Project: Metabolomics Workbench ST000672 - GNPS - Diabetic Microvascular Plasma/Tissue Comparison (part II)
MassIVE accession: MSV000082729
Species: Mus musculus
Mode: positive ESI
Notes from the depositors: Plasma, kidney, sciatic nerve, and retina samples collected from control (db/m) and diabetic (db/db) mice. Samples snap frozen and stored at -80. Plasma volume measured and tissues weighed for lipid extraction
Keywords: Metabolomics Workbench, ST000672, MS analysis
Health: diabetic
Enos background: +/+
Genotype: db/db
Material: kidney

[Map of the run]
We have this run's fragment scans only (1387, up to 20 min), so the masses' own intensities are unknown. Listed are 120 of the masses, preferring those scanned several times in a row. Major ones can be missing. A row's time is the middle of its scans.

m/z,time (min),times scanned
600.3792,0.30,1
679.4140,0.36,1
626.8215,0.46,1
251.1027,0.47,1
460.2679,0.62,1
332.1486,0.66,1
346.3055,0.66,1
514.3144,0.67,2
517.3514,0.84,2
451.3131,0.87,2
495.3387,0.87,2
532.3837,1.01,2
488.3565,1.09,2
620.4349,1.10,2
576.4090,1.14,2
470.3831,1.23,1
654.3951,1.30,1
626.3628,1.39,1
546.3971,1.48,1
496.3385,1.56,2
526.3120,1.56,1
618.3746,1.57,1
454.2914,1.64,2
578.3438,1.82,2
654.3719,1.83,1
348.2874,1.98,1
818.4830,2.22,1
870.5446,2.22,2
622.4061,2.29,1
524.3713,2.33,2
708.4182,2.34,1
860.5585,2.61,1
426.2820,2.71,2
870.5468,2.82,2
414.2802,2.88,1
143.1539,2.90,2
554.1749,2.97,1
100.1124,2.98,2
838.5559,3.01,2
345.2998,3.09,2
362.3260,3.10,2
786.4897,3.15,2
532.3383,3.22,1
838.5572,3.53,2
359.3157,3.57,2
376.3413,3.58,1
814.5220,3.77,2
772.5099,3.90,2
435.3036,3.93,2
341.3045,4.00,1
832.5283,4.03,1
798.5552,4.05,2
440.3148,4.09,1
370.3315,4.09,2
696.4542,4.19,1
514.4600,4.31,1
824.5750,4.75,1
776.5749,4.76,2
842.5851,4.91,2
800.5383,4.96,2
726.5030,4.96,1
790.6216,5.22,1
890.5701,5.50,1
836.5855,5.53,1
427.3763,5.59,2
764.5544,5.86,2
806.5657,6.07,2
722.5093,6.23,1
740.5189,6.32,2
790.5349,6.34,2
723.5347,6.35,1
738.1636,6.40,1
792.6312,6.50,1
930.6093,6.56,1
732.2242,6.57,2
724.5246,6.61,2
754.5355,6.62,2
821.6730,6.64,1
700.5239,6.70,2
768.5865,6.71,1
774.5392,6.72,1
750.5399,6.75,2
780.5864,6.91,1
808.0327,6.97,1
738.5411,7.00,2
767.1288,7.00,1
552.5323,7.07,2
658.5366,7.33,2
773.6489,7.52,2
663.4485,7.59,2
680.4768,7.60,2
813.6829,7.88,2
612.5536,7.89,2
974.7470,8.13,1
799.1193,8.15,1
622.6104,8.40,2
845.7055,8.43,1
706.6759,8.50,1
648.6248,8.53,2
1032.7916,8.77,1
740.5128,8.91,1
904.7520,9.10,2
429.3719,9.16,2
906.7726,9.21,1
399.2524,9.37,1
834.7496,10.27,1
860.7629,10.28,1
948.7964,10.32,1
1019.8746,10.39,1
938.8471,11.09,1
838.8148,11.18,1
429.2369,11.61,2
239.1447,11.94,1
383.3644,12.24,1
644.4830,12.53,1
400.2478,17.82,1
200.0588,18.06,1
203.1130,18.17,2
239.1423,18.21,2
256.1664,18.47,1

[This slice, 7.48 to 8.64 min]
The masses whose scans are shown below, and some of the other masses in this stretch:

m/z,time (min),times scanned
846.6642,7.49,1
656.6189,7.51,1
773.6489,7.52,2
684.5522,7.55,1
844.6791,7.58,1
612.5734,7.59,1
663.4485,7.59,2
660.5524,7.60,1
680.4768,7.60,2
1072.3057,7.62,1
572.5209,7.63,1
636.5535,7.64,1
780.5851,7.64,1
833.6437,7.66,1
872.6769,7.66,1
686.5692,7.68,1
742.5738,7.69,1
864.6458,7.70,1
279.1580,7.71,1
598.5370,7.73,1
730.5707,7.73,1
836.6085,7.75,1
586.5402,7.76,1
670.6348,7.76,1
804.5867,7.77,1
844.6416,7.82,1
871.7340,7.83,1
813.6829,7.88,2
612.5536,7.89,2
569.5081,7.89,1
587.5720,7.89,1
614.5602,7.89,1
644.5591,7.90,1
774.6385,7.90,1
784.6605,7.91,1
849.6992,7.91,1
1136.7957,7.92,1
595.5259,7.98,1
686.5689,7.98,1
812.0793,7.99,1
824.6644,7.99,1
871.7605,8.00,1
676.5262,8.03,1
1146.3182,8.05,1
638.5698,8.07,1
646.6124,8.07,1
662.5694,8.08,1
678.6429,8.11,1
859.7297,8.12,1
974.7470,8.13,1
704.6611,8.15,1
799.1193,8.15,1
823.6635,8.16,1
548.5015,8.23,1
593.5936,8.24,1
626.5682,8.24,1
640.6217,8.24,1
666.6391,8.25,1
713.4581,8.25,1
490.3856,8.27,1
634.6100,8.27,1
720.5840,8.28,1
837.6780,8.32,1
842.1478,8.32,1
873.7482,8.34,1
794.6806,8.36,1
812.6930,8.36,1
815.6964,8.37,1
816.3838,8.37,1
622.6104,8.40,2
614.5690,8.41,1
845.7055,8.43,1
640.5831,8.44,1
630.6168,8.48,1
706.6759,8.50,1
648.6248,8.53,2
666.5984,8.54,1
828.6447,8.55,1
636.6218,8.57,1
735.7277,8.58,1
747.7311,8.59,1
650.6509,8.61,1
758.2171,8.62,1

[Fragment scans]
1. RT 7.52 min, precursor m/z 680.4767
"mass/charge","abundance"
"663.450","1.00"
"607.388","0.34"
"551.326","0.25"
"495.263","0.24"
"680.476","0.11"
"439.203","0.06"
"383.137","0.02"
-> [M+NH4]+ of C42H63O4P; probably Tris(2,4-di-tert-butylphenyl)phosphate, CC(C)(C)c1ccc(OP(=O)(Oc2ccc(C(C)(C)C)cc2C(C)(C)C)Oc2ccc(C(C)(C)C)cc2C(C)(C)C)c(C(C)(C)C)c1 or a near isomer. Class: Organic phosphoric acids and derivatives.
Annotated peaks:
680.476 = precursor
663.450 = C42H64O4P+ (loss of NH3)
607.388 = C38H56O4P+ (loss of C4H11N)
551.326 = C34H48O4P+ (loss of C8H19N)
495.263 = C30H40O4P+ (loss of C12H27N)
439.203 = C26H32O4P+
Ranked candidates for C42H63O4P [M+NH4]+:
Tris(2,4-di-tert-butylphenyl)phosphate, CC(C)(C)c1ccc(OP(=O)(Oc2ccc(C(C)(C)C)cc2C(C)(C)C)Oc2ccc(C(C)(C)C)cc2C(C)(C)C)c(C(C)(C)C)c1 36%
tris(3,5-ditert-butylphenyl) phosphate, CC(C)(C)c1cc(OP(=O)(Oc2cc(C(C)(C)C)cc(C(C)(C)C)c2)Oc2cc(C(C)(C)C)cc(C(C)(C)C)c2)cc(C(C)(C)C)c1 4%
something else 60%

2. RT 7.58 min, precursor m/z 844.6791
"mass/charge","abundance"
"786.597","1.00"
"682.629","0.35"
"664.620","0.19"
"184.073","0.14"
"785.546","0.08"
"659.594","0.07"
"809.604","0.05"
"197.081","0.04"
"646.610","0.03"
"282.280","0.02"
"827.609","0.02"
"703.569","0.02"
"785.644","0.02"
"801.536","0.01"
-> The ion is C48H94NO10+. This scan alone may not settle the call.

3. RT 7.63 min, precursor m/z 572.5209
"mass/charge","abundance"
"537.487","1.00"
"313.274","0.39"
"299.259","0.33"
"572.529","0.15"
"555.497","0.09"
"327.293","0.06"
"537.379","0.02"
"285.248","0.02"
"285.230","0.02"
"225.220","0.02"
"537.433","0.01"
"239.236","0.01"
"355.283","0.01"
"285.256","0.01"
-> The fragments point to diacylglycerol: DG 15:0_16:0, C34H66O5, [M+NH4]+.
Annotated peaks:
572.529 = precursor
555.497 = C34H67O5+ (loss of NH3)
537.487 = C34H65O4+ (loss of H2O + NH3)
313.274 = C19H37O3+
299.259 = C18H35O3+

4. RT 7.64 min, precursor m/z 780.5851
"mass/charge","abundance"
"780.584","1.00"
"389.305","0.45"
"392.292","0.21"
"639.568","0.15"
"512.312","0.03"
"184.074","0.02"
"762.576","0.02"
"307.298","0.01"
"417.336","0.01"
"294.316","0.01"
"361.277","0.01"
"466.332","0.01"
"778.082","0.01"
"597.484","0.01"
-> A weak lead: PE O-40:5, C45H82NO7P, [M+H]+.
Annotated peaks:
780.584 = precursor
762.576 = C45H81NO6P+ (loss of H2O)
639.568 = C43H75O3+ (loss of C2H8NO4P)
512.312 = C27H47NO6P+
392.292 = C20H43NO4P+
389.305 = C25H41O3+

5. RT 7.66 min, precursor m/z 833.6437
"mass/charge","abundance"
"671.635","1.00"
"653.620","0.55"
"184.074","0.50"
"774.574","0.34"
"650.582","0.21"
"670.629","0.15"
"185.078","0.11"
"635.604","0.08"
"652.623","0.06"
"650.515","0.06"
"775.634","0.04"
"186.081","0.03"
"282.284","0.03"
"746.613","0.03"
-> A weak lead: SM 42:3;O2, C47H91N2O6P, [M+Na]+. This scan alone may not settle the call.
Annotated peaks:
775.634 = C46H89NaO5P+ (loss of CH2N2O)
774.574 = C44H82NNaO6P+ (loss of C3H9N)

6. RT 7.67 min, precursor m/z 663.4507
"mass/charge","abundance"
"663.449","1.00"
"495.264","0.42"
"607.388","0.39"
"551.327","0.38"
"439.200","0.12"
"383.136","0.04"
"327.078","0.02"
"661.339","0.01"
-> Appears at about the same time as scan 1, and together they fit one molecule, C42H63O4P, as [M+NH4]+ there and [M+H]+ here. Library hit: Tris(2,4-di-tert-butylphenyl)phosphate; C42H63O4P; [M+H]+; CC(C)(C)c1ccc(OP(=O)(Oc2ccc(C(C)(C)C)cc2C(C)(C)C)Oc2ccc(C(C)(C)C)cc2C(C)(C)C)c(C(C)(C)C)c1. Regioisomers cannot be ruled out by MS2. Belongs to Organic phosphoric acids and derivatives.
Annotated peaks:
663.449 = precursor
607.388 = C38H56O4P+ (loss of C4H8)
551.327 = C34H48O4P+ (loss of C8H16)
495.264 = C30H40O4P+ (loss of C12H24)

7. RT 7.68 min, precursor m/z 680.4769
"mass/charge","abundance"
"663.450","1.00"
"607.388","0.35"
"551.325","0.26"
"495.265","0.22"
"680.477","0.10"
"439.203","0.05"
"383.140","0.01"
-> [M+NH4]+ of C42H63O4P; probably Tris(2,4-di-tert-butylphenyl)phosphate, CC(C)(C)c1ccc(OP(=O)(Oc2ccc(C(C)(C)C)cc2C(C)(C)C)Oc2ccc(C(C)(C)C)cc2C(C)(C)C)c(C(C)(C)C)c1 or a near isomer. Class: Organic phosphoric acids and derivatives.
Annotated peaks:
680.477 = precursor
663.450 = C42H64O4P+ (loss of NH3)
607.388 = C38H56O4P+ (loss of C4H11N)
551.325 = C34H48O4P+ (loss of C8H19N)
495.265 = C30H40O4P+ (loss of C12H27N)
439.203 = C26H32O4P+
Ranked candidates for C42H63O4P [M+NH4]+:
Tris(2,4-di-tert-butylphenyl)phosphate, CC(C)(C)c1ccc(OP(=O)(Oc2ccc(C(C)(C)C)cc2C(C)(C)C)Oc2ccc(C(C)(C)C)cc2C(C)(C)C)c(C(C)(C)C)c1 36%
tris(3,5-ditert-butylphenyl) phosphate, CC(C)(C)c1cc(OP(=O)(Oc2cc(C(C)(C)C)cc(C(C)(C)C)c2)Oc2cc(C(C)(C)C)cc(C(C)(C)C)c2)cc(C(C)(C)C)c1 4%
something else 60%

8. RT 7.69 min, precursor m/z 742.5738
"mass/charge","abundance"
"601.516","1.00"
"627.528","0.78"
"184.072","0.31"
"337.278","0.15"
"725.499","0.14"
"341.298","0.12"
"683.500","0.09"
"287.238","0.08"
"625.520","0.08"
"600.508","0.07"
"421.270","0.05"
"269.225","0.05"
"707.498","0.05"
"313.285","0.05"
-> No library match. Candidate ion formulas, none certain: C42H81NO7P+ 0.39.

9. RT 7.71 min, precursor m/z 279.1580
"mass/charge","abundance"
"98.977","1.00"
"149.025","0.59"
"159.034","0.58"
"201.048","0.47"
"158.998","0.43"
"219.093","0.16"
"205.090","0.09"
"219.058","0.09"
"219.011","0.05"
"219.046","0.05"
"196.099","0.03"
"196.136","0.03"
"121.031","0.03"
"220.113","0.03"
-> Likely calcium adduct ion: CaC10H27N2O4+.

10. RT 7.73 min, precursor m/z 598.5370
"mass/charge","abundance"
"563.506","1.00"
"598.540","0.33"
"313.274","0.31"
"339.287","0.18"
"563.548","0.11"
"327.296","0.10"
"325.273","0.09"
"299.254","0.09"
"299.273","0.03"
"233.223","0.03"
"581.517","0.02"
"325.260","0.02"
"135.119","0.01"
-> Lipid: DG 33:1 (C36H68O5, [M+NH4]+).
Annotated peaks:
598.540 = precursor
563.506 = C36H67O4+ (loss of H2O + NH3)
325.273 = C20H37O3+
313.274 = C19H37O3+

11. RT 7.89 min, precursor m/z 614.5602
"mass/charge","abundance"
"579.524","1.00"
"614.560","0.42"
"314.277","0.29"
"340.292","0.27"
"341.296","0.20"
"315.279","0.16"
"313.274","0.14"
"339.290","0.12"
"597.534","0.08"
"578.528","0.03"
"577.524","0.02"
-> Tentative composition C37H74NO5+. What was isolated is the M+2 isotope of that ion.

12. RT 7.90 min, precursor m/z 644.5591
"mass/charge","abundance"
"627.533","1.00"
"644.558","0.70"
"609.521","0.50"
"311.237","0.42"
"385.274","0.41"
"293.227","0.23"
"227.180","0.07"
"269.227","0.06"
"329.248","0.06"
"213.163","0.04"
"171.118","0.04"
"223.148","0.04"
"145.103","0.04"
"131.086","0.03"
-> Tentative composition C41H74NO4+.
Annotated peaks:
644.558 = precursor
627.533 = C41H71O4+ (loss of NH3)
609.521 = C41H69O3+ (loss of H2O + NH3)
329.248 = C22H33O2+
311.237 = C22H31O+
293.227 = C22H29+
269.227 = C20H29+
227.180 = C17H23+
213.163 = C16H21+

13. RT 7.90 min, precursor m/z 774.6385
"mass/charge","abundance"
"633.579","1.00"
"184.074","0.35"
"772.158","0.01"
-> Probably PC O-36:1, C44H88NO7P, as [M+H]+. This scan alone may not settle the call.
Annotated peaks:
633.579 = C41H77O4+

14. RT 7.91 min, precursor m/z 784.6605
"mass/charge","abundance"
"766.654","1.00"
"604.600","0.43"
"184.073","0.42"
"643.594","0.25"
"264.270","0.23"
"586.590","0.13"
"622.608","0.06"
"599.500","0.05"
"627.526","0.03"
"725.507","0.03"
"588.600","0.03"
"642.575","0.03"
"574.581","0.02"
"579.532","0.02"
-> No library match. No formula scored well. Precursor loses H2O to 766.654, C6H12O6 to 604.600.

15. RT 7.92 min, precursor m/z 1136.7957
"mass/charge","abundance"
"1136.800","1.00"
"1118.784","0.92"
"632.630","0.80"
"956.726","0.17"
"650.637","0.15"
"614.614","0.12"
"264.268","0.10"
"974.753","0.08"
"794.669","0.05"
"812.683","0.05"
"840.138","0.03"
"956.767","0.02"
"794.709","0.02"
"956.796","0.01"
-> The ion is C60H114NO18+. Class: Sphingolipids.
Annotated peaks:
1136.800 = precursor
974.753 = C54H104NO13+ (loss of C6H10O5)
956.726 = C50H102NO15+ (loss of C10H12O3)
794.669 = C44H92NO10+
650.637 = C46H82O+•
632.630 = C42H82NO2+
264.268 = C18H34N+

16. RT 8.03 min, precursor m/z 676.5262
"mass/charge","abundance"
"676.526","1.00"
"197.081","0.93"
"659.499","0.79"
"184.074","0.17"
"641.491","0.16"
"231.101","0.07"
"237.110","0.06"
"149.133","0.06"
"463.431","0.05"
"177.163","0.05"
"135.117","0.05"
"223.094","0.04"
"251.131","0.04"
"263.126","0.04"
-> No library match. No formula scored well. Precursor loses H2O + NH3 to 641.491. Fragments with one fitting formula: 149.133 C11H17+.

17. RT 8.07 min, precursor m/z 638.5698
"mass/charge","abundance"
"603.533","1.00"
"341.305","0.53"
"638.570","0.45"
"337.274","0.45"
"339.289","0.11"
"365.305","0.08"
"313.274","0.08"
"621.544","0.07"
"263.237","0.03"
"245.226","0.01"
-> The fragments point to diacylglycerol: DG 18:0_18:2, C39H72O5, [M+NH4]+.
Annotated peaks:
638.570 = precursor
621.544 = C39H73O5+ (loss of NH3)
603.533 = C39H71O4+ (loss of H2O + NH3)
365.305 = C23H41O3+
341.305 = C21H41O3+
339.289 = C21H39O3+
337.274 = C21H37O3+
313.274 = C19H37O3+

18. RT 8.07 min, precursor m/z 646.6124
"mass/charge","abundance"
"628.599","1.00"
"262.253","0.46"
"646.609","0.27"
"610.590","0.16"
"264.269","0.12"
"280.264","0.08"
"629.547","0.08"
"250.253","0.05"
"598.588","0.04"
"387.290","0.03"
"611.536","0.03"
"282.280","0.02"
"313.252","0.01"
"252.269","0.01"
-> C42H80NO3+; most likely C42H79NO3 as [M+H]+. No structure assigned. Class: Sphingolipids.
Annotated peaks:
646.609 = precursor
628.599 = C42H78NO2+ (loss of H2O)
610.590 = C42H76NO+ (loss of 2 H2O)
280.264 = C18H34NO+
264.269 = C18H34N+
262.253 = C18H32N+
250.253 = C17H32N+

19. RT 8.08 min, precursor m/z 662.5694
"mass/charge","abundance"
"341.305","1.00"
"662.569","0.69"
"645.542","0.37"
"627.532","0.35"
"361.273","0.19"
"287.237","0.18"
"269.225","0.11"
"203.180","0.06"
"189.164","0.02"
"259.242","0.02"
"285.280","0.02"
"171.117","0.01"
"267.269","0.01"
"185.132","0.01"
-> Lipid: DG 18:0_20:4 (C41H72O5, [M+NH4]+). Double-bond positions are not determined.
Annotated peaks:
662.569 = precursor
645.542 = C41H73O5+ (loss of NH3)
627.532 = C41H71O4+ (loss of H2O + NH3)
361.273 = C23H37O3+
341.305 = C21H41O3+
287.237 = C20H31O+
269.225 = C20H29+
203.180 = C15H23+

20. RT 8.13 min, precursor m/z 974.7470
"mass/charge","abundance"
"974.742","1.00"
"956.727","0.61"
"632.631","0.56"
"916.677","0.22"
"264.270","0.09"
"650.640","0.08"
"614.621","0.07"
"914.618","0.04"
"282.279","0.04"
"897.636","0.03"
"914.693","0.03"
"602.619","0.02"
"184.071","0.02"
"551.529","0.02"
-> C54H103NO13, [M+H]+: Hex2Cer 18:1;O2/24:0 or an isomer (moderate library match). Double-bond positions are not determined. Belongs to dihexosylceramide.
Annotated peaks:
974.742 = precursor
632.631 = C42H82NO2+
614.621 = C42H80NO+
282.279 = C18H36NO+
264.270 = C18H34N+

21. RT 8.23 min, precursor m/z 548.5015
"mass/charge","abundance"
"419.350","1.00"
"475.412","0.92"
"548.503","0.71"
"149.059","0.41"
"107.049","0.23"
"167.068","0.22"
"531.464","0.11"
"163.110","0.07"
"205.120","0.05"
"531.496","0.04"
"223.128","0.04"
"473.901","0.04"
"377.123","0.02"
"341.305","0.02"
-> [M+NH4]+ of C35H62O3; probably Irganox 1076, CCCCCCCCCCCCCCCCCCOC(=O)CCc1cc(C(C)(C)C)c(O)c(C(C)(C)C)c1 or a near isomer. Class: Fatty Acyls.
Annotated peaks:
548.503 = precursor
475.412 = C31H55O3+ (loss of C4H11N)
419.350 = C27H47O3+ (loss of C8H19N)
149.059 = C9H9O2+
107.049 = C7H7O+
Ranked candidates for C35H62O3 [M+NH4]+:
Irganox 1076, CCCCCCCCCCCCCCCCCCOC(=O)CCc1cc(C(C)(C)C)c(O)c(C(C)(C)C)c1 38%
octadecyl 3-(2,3-ditert-butyl-4-hydroxyphenyl)propanoate, CCCCCCCCCCCCCCCCCCOC(=O)CCc1ccc(O)c(C(C)(C)C)c1C(C)(C)C 3%
something else 59%

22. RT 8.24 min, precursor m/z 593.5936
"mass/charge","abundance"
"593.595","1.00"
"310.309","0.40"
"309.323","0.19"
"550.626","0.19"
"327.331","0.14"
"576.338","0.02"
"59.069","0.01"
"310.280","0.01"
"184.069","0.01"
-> The ion is C38H77N2O2+. This scan alone may not settle the call.

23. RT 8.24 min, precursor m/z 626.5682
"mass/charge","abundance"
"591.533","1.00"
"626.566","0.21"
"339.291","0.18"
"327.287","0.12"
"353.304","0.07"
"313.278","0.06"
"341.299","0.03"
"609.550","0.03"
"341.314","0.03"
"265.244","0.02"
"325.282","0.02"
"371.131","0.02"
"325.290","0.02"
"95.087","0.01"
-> C38H76NO5+; most likely C38H72O5 as [M+NH4]+. No structure assigned. Class: Glycerolipids.
Annotated peaks:
626.566 = precursor
591.533 = C38H71O4+ (loss of H2O + NH3)
353.304 = C22H41O3+
339.291 = C21H39O3+
327.287 = C20H39O3+

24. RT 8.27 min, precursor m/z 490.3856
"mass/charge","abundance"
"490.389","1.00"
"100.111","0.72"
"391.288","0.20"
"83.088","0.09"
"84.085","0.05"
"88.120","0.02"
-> C30H52NO4+; most likely C30H51NO4 as [M+H]+. No structure assigned.
Annotated peaks:
490.389 = precursor
100.111 = C6H14N+

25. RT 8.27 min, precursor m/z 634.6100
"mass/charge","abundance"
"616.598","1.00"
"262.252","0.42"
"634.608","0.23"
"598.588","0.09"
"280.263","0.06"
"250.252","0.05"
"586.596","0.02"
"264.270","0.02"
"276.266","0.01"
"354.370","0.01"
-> The ion is C41H80NO3+.

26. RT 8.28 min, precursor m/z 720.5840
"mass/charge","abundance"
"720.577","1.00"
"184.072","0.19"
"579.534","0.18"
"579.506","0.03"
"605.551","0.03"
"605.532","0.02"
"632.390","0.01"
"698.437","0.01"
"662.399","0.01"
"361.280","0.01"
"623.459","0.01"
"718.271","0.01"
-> Lipid: PC O-32:0 (C40H82NO7P, [M+H]+).
Annotated peaks:
605.551 = C39H73O4+
579.534 = C37H71O4+

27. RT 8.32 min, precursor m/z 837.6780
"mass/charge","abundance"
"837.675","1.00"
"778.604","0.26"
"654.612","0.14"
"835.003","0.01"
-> Lipid SM 42:1;O2 (C47H95N2O6P, [M+Na]+); chains and positions are not fixed.
Annotated peaks:
837.675 = precursor
778.604 = C44H86NNaO6P+ (loss of C3H9N)

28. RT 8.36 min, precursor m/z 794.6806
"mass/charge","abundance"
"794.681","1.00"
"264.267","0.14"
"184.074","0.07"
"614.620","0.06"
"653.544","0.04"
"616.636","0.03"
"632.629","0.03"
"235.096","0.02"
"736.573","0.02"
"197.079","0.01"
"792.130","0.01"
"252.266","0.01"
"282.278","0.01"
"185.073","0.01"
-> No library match. No formula scored well. Precursor loses C6H10O5 to 632.629, C6H12O6 to 614.620.

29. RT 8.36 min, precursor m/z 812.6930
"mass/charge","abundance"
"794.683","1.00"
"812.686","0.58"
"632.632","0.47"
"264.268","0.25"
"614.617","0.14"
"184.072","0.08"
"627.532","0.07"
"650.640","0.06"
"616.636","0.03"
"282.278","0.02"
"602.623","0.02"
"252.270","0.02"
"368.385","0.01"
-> [M+H]+ of C48H93NO8. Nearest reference: HexCer 18:1;O2/24:0; the fit is partial. Belongs to hexosylceramide.
Annotated peaks:
794.683 = C48H92NO7+ (loss of H2O)
632.632 = C42H82NO2+ (loss of C6H12O6)
616.636 = C42H82NO+ (loss of C6H12O7)
602.623 = C41H80NO+
282.278 = C18H36NO+
264.268 = C18H34N+
252.270 = C17H34N+

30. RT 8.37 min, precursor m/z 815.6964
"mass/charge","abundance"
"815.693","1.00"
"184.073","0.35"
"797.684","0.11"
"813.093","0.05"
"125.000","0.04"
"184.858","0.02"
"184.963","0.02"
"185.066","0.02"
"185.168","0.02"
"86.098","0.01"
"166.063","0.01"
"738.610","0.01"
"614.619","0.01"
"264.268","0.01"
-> Appears at about the same time as scan 27, and together they fit one molecule, C47H95N2O6P, as [M+Na]+ there and [M+H]+ here. sphingomyelin; SM 42:1;O2; C47H95N2O6P; [M+H]+. Only the total of carbons and double bonds is known.
Annotated peaks:
815.693 = precursor
797.684 = C47H94N2O5P+ (loss of H2O)
125.000 = C2H6O4P+

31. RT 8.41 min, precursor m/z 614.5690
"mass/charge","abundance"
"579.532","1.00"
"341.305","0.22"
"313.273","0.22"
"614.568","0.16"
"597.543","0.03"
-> C37H76NO5+; most likely C37H72O5 as [M+NH4]+. No structure assigned. Class: Glycerolipids.
Annotated peaks:
614.568 = precursor
579.532 = C37H71O4+ (loss of H2O + NH3)
341.305 = C21H41O3+
313.273 = C19H37O3+

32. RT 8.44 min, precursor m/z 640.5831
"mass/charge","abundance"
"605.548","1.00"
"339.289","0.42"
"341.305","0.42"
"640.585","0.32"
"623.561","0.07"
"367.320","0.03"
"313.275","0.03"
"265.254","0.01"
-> Fragments are those of a diacylglycerol. Mass fits DG 18:0_18:1, C39H74O5, as [M+NH4]+. Double-bond positions are not determined.
Annotated peaks:
640.585 = precursor
623.561 = C39H75O5+ (loss of NH3)
605.548 = C39H73O4+ (loss of H2O + NH3)
341.305 = C21H41O3+
339.289 = C21H39O3+

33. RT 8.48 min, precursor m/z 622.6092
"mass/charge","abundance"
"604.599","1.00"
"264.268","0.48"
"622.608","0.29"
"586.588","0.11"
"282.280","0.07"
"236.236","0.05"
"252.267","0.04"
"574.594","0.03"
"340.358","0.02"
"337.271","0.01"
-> Fragments are those of a ceramide. Mass fits Cer 18:1;O2/22:0, C40H79NO3, as [M+H]+. Double-bond positions are not determined.
Annotated peaks:
622.608 = precursor
604.599 = C40H78NO2+ (loss of H2O)
282.280 = C18H36NO+
264.268 = C18H34N+
252.267 = C17H34N+
236.236 = C16H30N+

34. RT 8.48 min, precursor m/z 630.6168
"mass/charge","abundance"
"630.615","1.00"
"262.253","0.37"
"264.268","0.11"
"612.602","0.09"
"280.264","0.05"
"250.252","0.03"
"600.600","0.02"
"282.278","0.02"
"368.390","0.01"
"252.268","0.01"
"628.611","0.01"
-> The ion is C42H80NO2+. Class: Fatty Acyls.
Annotated peaks:
282.278 = C18H36NO+
280.264 = C18H34NO+
264.268 = C18H34N+
262.253 = C18H32N+
250.252 = C17H32N+

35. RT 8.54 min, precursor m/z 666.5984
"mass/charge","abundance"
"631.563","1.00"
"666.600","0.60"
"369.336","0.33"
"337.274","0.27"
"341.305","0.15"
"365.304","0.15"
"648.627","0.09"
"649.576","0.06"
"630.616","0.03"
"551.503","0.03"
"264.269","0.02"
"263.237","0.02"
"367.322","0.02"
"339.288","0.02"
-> [M+NH4]+ of DG 38:2, C41H76O5 (rule-based lipid annotation). Only the total of carbons and double bonds is known.
Annotated peaks:
666.600 = precursor
649.576 = C41H77O5+ (loss of NH3)
631.563 = C41H75O4+ (loss of H2O + NH3)
369.336 = C23H45O3+
365.304 = C23H41O3+
341.305 = C21H41O3+
337.274 = C21H37O3+

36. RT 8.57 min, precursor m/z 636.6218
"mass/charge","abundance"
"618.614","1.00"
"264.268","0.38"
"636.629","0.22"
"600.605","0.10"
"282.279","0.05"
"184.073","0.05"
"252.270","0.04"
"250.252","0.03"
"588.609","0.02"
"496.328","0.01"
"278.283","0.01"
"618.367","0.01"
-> Fragments are those of a ceramide. Mass fits Cer 18:1;O2/23:0, C41H81NO3, as [M+H]+. Double-bond positions are not determined.
Annotated peaks:
636.629 = precursor
618.614 = C41H80NO2+ (loss of H2O)
600.605 = C41H78NO+ (loss of 2 H2O)
282.279 = C18H36NO+
264.268 = C18H34N+

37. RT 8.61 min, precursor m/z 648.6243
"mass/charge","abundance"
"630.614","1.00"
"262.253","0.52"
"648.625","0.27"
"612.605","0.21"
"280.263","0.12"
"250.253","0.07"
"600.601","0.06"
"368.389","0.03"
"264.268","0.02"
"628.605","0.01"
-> The ion is C42H82NO3+. Class: Sphingolipids.
Annotated peaks:
648.625 = precursor
630.614 = C42H80NO2+ (loss of H2O)
612.605 = C42H78NO+ (loss of 2 H2O)
280.263 = C18H34NO+
262.253 = C18H32N+
250.253 = C17H32N+

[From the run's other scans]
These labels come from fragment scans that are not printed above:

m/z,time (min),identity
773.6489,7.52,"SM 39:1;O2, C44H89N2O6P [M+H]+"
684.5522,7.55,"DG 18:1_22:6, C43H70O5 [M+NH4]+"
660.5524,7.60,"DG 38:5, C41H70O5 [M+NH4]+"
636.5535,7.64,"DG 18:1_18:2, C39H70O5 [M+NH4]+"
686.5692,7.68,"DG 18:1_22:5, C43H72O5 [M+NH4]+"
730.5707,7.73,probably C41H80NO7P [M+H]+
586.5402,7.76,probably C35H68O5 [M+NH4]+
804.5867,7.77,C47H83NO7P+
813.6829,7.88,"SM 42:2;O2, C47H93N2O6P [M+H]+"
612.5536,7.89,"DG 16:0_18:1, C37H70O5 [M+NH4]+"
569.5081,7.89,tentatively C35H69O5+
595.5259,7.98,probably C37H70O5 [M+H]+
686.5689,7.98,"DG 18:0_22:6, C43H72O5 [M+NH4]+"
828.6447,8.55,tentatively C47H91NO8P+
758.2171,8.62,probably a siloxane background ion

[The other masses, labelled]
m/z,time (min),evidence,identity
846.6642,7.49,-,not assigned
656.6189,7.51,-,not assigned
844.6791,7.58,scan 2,probably C48H94NO10+
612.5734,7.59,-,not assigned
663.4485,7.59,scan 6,"putatively Tris(2,4-di-tert-butylphenyl)phosphate, C42H63O4P [M+H]+, usually a lab contaminant"
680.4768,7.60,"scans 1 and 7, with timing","probably [M+NH4]+ of the molecule that gives 663.4485 (putatively Tris(2,4-di-tert-butylphenyl)phosphate), usually a lab contaminant"
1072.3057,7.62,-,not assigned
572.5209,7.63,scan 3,"DG 15:0_16:0, C34H66O5 [M+NH4]+"
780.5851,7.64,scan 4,"tentatively PE O-40:5, C45H82NO7P [M+H]+"
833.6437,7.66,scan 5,"tentatively SM 42:3;O2, C47H91N2O6P [M+Na]+"
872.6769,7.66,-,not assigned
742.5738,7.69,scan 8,not assigned
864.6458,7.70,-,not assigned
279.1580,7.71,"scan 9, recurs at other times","probably a calcium adduct ion (perhaps background, or a peak's tail)"
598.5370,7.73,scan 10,"DG 33:1, C36H68O5 [M+NH4]+"
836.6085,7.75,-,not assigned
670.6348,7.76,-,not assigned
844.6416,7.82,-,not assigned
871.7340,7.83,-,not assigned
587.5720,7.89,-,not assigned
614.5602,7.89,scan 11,perhaps an isotope peak of C37H74NO5+
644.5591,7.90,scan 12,tentatively C41H74NO4+
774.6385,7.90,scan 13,"likely PC O-36:1, C44H88NO7P [M+H]+"
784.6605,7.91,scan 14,not assigned
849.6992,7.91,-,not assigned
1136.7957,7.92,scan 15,C60H114NO18+
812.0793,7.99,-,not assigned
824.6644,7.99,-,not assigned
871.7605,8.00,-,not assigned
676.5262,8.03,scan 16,not assigned
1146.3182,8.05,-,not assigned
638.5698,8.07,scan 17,"DG 18:0_18:2, C39H72O5 [M+NH4]+"
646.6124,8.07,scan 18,probably C42H79NO3 [M+H]+
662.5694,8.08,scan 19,"DG 18:0_20:4, C41H72O5 [M+NH4]+"
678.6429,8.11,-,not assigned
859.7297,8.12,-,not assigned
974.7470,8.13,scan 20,"tentatively Hex2Cer 18:1;O2/24:0 or an isomer, C54H103NO13 [M+H]+"
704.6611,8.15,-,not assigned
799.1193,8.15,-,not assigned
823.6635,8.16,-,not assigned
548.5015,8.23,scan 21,"likely Irganox 1076 or an isomer, C35H62O3 [M+NH4]+, usually a lab contaminant"
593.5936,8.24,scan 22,probably C38H77N2O2+
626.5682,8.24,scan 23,probably C38H72O5 [M+NH4]+
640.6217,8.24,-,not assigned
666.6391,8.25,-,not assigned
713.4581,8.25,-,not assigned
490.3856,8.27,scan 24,probably C30H51NO4 [M+H]+
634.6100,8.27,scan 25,probably C41H80NO3+
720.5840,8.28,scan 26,"PC O-32:0, C40H82NO7P [M+H]+"
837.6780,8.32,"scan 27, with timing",probably [M+Na]+ of the molecule that gives 815.6964 (SM 42:1;O2)
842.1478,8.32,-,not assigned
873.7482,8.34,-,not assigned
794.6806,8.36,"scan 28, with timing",probably [M+H-H2O]+ of the molecule that gives 812.6930 (tentatively HexCer 18:1;O2/24:0 or an isomer)
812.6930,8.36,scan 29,"tentatively HexCer 18:1;O2/24:0 or an isomer, C48H93NO8 [M+H]+"
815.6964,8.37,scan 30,"SM 42:1;O2, C47H95N2O6P [M+H]+"
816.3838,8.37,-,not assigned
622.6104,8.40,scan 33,"Cer 18:1;O2/22:0, C40H79NO3 [M+H]+"
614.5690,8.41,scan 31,probably C37H72O5 [M+NH4]+
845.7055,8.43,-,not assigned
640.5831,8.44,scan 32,"DG 18:0_18:1, C39H74O5 [M+NH4]+"
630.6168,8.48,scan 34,C42H80NO2+
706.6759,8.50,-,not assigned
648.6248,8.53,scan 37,C42H82NO3+
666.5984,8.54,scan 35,"DG 38:2, C41H76O5 [M+NH4]+"
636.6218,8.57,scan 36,"Cer 18:1;O2/23:0, C41H81NO3 [M+H]+"
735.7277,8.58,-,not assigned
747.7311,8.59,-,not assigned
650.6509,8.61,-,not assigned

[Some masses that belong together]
- At 7.59 min, 2 masses probably come from one molecule, putatively Tris(2,4-di-tert-butylphenyl)phosphate (C42H63O4P), usually a lab contaminant: 663.4485 [M+H]+ and 680.4768 [M+NH4]+.
- At 8.36 min, 2 masses probably come from one molecule, tentatively HexCer 18:1;O2/24:0 or an isomer (C48H93NO8): 812.6930 [M+H]+ and 794.6806 [M+H-H2O]+.
- At 8.37 min, 2 masses probably come from one molecule, SM 42:1;O2 (C47H95N2O6P): 815.6964 [M+H]+ and 837.6780 [M+Na]+.